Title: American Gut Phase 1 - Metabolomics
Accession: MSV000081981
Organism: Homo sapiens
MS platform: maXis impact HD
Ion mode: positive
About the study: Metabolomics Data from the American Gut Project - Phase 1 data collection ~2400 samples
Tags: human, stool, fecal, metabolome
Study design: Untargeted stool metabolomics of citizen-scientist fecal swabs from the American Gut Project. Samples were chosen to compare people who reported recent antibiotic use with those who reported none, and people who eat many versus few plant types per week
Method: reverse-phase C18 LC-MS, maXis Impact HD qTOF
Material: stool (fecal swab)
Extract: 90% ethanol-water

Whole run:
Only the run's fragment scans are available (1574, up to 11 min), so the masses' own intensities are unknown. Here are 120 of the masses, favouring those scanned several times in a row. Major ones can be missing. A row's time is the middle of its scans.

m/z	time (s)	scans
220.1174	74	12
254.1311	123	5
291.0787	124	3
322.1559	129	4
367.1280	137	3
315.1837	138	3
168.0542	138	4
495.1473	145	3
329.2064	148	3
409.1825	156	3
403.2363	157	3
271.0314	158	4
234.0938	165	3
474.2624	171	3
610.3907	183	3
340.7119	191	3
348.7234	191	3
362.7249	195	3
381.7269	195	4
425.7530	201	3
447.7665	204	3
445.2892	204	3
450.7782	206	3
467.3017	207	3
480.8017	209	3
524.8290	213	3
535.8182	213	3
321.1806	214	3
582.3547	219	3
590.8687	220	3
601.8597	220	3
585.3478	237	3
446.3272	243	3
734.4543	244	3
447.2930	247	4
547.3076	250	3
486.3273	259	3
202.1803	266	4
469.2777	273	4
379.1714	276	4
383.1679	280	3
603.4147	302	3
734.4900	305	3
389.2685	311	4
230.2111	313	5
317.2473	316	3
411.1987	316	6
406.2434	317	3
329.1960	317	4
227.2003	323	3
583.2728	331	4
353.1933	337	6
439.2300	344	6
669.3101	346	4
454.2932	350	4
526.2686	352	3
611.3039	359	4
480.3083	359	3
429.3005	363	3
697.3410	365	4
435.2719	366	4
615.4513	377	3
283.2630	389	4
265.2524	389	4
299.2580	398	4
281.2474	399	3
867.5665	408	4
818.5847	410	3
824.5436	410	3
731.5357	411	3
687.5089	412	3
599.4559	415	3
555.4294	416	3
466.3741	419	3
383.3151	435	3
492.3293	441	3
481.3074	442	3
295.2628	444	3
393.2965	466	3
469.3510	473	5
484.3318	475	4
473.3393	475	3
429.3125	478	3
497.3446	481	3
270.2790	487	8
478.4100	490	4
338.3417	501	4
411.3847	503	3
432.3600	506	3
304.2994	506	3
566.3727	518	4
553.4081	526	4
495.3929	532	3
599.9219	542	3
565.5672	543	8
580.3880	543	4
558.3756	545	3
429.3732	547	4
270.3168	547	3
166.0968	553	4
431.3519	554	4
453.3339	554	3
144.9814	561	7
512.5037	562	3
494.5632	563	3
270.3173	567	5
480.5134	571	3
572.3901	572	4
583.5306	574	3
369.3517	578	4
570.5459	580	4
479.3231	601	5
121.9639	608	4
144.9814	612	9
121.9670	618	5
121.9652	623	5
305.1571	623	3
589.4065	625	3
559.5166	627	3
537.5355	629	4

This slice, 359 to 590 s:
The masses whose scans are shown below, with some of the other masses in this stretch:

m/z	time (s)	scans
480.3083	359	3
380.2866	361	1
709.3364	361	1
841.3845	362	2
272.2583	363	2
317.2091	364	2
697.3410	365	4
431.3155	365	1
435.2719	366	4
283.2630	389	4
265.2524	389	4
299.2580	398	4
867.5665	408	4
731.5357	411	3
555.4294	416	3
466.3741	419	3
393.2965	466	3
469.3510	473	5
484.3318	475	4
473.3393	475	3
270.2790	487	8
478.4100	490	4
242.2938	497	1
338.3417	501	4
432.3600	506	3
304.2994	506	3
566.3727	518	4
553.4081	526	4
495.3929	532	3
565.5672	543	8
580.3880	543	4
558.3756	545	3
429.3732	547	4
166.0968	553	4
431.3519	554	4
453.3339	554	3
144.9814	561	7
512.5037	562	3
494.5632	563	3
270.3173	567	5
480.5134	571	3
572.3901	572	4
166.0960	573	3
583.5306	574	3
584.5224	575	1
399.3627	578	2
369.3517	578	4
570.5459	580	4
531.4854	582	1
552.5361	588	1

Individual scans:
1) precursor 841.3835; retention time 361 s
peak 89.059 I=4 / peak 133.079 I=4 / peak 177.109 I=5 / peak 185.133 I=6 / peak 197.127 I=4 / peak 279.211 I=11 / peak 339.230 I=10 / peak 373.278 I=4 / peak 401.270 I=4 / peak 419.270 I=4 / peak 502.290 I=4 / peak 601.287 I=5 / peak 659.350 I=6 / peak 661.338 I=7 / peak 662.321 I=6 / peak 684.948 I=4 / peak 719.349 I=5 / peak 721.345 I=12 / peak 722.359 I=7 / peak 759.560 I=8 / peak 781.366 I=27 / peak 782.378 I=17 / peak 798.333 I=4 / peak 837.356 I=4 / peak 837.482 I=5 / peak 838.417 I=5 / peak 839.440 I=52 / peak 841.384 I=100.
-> Tentative composition C39H62NaO18+. This ion alone may not settle the call.

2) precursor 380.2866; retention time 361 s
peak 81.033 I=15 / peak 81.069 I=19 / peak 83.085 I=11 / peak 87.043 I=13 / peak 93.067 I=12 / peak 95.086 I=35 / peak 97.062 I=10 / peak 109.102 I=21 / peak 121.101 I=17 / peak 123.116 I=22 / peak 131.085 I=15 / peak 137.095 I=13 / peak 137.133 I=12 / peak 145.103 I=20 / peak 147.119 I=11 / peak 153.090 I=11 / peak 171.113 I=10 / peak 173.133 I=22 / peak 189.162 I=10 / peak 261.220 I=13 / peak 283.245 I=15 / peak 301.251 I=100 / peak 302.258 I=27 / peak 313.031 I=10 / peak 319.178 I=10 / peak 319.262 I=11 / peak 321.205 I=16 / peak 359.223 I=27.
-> Small ions: 173.133 C13H17+, 137.133 C10H17+, 131.085 C10H11+, 121.101 C9H13+, 95.086 C7H11+, 83.085 C6H11+, 81.069 C6H9+. Formula: undetermined. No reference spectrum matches.

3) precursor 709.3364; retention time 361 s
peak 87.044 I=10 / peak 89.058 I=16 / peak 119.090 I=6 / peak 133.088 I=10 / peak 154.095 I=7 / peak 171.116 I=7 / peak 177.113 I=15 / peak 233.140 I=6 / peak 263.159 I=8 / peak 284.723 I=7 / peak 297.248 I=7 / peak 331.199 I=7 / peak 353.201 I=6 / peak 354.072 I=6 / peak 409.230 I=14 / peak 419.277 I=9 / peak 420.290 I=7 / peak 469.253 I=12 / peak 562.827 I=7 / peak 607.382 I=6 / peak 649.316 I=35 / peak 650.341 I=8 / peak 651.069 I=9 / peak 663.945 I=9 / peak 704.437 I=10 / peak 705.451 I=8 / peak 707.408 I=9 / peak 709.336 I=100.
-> Tentative composition C34H54NaO14+. A better scan would help confirm this.

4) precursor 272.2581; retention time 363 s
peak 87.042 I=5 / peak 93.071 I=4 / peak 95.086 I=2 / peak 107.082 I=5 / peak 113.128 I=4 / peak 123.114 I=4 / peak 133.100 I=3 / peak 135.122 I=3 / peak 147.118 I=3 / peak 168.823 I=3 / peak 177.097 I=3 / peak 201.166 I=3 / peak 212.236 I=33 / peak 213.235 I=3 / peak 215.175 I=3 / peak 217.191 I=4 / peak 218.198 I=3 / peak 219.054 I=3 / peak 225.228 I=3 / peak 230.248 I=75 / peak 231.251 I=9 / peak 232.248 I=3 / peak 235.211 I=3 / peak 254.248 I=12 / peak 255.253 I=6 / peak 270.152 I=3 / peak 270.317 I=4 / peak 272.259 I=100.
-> Likely formula C16H33NO2 ([M+H]+, ion C16H34NO2+). A better scan would help confirm this.
Possible structures for C16H33NO2 [M+H]+ (probability): CC(=O)NCCCCCCCCCCCCCCO (in silico): 6% | CCCCCCCCCCCCC(CO)NC(C)=O (in silico): 4% | something else: 90%
Peaks: 133.100: C10H13+ | 212.236: C14H30N+ loss of C2H4O2 | 230.248: C14H32NO+ loss of C2H2O | 254.248: C16H32NO+ loss of H2O | 272.259: C16H34NO2+ precursor

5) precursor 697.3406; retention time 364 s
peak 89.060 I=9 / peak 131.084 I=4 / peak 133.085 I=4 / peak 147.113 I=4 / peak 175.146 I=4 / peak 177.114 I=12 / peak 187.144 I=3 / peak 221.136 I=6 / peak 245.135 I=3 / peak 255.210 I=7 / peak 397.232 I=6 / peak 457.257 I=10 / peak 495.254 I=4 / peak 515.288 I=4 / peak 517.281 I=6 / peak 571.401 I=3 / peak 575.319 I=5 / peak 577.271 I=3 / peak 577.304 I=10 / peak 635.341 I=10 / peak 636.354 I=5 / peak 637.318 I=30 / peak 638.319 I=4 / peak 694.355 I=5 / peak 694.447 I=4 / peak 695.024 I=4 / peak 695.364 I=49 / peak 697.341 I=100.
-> Tentative composition C33H54NaO14+. A better scan would help confirm this.

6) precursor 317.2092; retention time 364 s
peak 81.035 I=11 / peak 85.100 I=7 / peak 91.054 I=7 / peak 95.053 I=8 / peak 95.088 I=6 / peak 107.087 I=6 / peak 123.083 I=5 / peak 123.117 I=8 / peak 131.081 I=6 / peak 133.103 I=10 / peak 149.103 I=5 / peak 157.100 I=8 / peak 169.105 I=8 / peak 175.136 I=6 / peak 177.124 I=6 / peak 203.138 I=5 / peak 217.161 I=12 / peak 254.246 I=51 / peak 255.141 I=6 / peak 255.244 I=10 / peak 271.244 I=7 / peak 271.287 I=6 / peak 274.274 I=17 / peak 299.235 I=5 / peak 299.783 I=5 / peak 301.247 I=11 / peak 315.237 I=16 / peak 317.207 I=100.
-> Small ions: 123.117 C9H15+, 91.054 C7H7+, 85.100 C6H13+. Formula: undetermined. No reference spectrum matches.

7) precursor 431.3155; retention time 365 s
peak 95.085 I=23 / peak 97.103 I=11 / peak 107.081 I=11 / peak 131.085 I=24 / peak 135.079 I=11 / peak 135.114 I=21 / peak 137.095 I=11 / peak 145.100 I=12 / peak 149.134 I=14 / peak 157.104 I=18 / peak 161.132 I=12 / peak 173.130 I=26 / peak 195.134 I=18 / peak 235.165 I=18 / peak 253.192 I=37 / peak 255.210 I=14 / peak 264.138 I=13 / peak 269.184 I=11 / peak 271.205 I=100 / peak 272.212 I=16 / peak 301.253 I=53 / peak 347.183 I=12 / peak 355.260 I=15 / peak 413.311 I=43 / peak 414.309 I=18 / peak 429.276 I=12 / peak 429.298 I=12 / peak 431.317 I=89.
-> The ion is C27H43O4+.

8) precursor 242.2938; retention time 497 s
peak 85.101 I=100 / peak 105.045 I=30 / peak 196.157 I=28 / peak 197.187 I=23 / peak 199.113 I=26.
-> Formula: undetermined. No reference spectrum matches.

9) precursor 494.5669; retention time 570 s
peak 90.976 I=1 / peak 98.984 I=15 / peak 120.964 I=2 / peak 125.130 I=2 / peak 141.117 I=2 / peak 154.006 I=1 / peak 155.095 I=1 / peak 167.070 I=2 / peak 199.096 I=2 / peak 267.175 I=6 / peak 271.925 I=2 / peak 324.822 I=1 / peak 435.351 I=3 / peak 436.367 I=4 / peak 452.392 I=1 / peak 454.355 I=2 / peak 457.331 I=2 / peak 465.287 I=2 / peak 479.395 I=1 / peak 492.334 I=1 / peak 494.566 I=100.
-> Tentative composition C34H72N+. A better scan would help confirm this.

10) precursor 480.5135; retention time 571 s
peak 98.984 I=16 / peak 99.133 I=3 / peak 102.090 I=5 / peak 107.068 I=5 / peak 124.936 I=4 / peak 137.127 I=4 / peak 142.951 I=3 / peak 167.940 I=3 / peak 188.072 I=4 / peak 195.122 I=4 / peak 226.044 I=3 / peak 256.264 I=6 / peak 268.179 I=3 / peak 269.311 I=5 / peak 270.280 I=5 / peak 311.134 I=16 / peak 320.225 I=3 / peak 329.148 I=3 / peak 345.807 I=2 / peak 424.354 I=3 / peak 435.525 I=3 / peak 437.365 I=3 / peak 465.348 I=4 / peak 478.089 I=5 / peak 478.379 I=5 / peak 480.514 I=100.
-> Tentative composition C32H66NO+.

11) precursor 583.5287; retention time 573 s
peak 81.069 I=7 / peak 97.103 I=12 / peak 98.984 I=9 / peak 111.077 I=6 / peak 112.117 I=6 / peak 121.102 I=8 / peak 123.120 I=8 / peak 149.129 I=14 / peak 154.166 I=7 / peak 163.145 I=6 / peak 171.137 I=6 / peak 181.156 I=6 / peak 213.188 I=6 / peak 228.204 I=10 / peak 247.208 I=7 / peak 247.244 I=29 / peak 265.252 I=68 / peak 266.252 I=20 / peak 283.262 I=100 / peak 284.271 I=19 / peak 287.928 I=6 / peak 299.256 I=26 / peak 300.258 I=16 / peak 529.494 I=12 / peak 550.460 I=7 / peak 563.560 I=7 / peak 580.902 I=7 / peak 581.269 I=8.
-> Likely formula C36H70O5 ([M+H]+, ion C36H71O5+). A better scan would help confirm this.
Possible structures for C36H70O5 [M+H]+ (probability): 12-(7-hydroxyoctadecanoyloxy)octadecanoic acid, CCCCCCCCCCCC(O)CCCCCC(=O)OC(CCCCCC)CCCCCCCCCCC(=O)O: 34% | 12-(12-hydroxyoctadecanoyloxy)octadecanoic acid, CCCCCCC(O)CCCCCCCCCCC(=O)OC(CCCCCC)CCCCCCCCCCC(=O)O: 22% | 4-(12-hydroxyoctadecanoyloxy)octadecanoic acid, CCCCCCCCCCCCCCC(CCC(=O)O)OC(=O)CCCCCCCCCCC(O)CCCCCC: 3% | something else: 41%
Peaks: 81.069: C6H9+ | 121.102: C9H13+ | 171.137: C10H19O2+ | 265.252: C18H33O+ | 283.262: C18H35O2+ | 299.256: C18H35O3+ | 529.494: C36H65O2+ loss of 3 H2O

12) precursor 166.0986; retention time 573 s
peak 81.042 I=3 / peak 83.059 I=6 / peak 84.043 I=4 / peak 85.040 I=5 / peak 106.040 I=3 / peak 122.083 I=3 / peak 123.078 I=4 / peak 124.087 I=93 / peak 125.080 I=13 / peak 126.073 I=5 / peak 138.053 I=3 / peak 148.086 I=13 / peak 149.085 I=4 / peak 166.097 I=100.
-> Likely formula C8H11N3O ([M+H]+, ion C8H12N3O+).
Possible structures for C8H11N3O [M+H]+ (probability): N-(2,4-diaminophenyl)acetamide, CC(=O)Nc1ccc(N)cc1N: 6% | CC(=O)Nc1ccc(C)c(N)n1 (in silico): 5% | CC(=O)Nc1nc(N)ccc1C (in silico): 4% | CC(=O)Nc1cc(C)cc(N)n1 (in silico): 4% | something else: 81%
Peaks: 85.040: C3H5N2O+ loss of C5H7N | 124.087: C6H10N3+ loss of C2H2O | 148.086: C8H10N3+ loss of H2O | 166.097: C8H12N3O+ precursor

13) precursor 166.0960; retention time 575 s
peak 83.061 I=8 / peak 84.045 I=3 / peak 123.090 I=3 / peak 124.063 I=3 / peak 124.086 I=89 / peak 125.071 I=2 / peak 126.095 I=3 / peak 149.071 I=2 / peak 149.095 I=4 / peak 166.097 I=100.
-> Precursor loses C2H2O to 124.086. Small ions: 83.061 C4H7N2+. Formula: undetermined. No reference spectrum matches.

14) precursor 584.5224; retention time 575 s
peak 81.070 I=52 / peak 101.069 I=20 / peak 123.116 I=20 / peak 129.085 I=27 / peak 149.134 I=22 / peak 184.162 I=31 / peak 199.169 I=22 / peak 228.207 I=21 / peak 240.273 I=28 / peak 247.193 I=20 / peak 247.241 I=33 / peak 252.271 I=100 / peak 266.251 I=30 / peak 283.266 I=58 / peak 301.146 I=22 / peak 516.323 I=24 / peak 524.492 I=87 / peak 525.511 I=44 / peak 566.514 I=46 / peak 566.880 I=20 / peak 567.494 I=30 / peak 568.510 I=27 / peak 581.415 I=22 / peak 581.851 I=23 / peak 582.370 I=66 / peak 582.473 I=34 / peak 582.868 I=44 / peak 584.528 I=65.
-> Precursor loses NH3 to 567.494. Small ions: 123.116 C9H15+, 81.070 C6H9+. Formula: undetermined. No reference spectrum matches.

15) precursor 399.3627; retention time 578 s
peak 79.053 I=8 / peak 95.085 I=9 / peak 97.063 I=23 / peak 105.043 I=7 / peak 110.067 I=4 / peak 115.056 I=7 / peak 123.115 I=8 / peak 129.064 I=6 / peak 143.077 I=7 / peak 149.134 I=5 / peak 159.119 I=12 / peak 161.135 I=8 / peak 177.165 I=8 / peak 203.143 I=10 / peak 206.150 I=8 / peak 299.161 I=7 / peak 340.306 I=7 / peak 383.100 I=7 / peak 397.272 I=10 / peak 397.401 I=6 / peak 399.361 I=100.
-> The ion is C28H47O+. A better scan would help confirm this.

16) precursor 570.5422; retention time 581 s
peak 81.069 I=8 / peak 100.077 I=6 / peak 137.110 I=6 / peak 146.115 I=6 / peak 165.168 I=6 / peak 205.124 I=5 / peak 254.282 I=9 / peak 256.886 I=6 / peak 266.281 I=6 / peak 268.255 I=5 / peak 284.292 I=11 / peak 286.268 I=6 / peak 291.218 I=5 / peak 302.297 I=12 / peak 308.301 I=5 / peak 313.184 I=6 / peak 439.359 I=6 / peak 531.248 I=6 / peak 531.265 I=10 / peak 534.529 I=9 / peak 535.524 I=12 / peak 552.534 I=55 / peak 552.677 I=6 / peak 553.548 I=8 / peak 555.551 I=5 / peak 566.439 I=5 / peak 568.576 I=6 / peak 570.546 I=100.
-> The ion is C35H72NO4+. A better scan would help confirm this.

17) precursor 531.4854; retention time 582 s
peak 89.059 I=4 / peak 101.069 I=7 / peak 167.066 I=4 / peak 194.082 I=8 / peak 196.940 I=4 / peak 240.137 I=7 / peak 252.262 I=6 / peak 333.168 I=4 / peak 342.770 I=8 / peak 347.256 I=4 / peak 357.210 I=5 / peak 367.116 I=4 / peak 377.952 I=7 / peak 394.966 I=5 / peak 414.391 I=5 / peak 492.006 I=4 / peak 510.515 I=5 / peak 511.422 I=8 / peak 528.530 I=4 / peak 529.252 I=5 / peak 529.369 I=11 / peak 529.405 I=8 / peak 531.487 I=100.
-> Tentative composition C32H64N2NaO2+. This ion alone may not settle the call.

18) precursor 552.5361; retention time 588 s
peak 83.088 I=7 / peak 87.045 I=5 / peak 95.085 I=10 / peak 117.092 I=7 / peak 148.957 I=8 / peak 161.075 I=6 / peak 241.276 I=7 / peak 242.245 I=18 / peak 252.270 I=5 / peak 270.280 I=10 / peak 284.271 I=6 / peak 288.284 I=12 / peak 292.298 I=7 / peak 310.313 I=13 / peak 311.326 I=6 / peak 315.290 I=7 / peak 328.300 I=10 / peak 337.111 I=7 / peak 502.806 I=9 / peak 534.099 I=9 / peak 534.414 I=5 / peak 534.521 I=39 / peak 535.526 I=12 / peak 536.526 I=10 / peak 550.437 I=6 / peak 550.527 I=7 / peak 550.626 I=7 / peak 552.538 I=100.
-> Probably Cer 35:1;O2, C35H69NO3, as [M+H]+.

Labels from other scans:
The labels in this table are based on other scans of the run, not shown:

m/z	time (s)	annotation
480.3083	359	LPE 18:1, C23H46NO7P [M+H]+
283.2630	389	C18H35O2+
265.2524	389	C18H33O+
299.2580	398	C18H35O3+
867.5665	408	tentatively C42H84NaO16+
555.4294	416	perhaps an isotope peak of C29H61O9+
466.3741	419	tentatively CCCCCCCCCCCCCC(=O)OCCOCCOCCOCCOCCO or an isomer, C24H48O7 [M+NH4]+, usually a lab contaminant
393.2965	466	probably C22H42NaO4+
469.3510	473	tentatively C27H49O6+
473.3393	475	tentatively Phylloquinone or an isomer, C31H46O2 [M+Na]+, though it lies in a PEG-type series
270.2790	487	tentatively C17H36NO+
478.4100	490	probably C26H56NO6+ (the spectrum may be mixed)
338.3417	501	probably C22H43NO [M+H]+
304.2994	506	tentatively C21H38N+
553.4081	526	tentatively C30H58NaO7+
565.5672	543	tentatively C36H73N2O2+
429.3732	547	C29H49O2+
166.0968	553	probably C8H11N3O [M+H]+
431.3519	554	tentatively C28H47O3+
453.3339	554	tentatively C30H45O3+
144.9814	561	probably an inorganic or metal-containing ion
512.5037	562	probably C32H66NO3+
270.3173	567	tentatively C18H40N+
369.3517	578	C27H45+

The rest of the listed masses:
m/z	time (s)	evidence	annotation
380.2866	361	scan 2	unknown
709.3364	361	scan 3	tentatively C34H54NaO14+
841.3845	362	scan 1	tentatively C39H62NaO18+
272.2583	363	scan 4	probably C16H33NO2 [M+H]+
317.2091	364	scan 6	unknown
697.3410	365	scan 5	tentatively C33H54NaO14+
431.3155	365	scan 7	probably C27H43O4+
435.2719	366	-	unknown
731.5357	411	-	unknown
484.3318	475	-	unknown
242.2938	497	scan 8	unknown
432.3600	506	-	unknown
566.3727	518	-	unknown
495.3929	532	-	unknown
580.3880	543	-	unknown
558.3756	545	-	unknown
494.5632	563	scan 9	tentatively C34H72N+
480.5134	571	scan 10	tentatively C32H66NO+
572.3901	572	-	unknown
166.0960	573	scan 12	probably C8H11N3O [M+H]+
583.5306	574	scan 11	probably C36H70O5 [M+H]+
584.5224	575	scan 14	unknown
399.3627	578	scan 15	probably C28H47O+
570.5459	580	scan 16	probably C35H72NO4+
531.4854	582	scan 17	tentatively C32H64N2NaO2+
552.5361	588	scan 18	likely Cer 35:1;O2, C35H69NO3 [M+H]+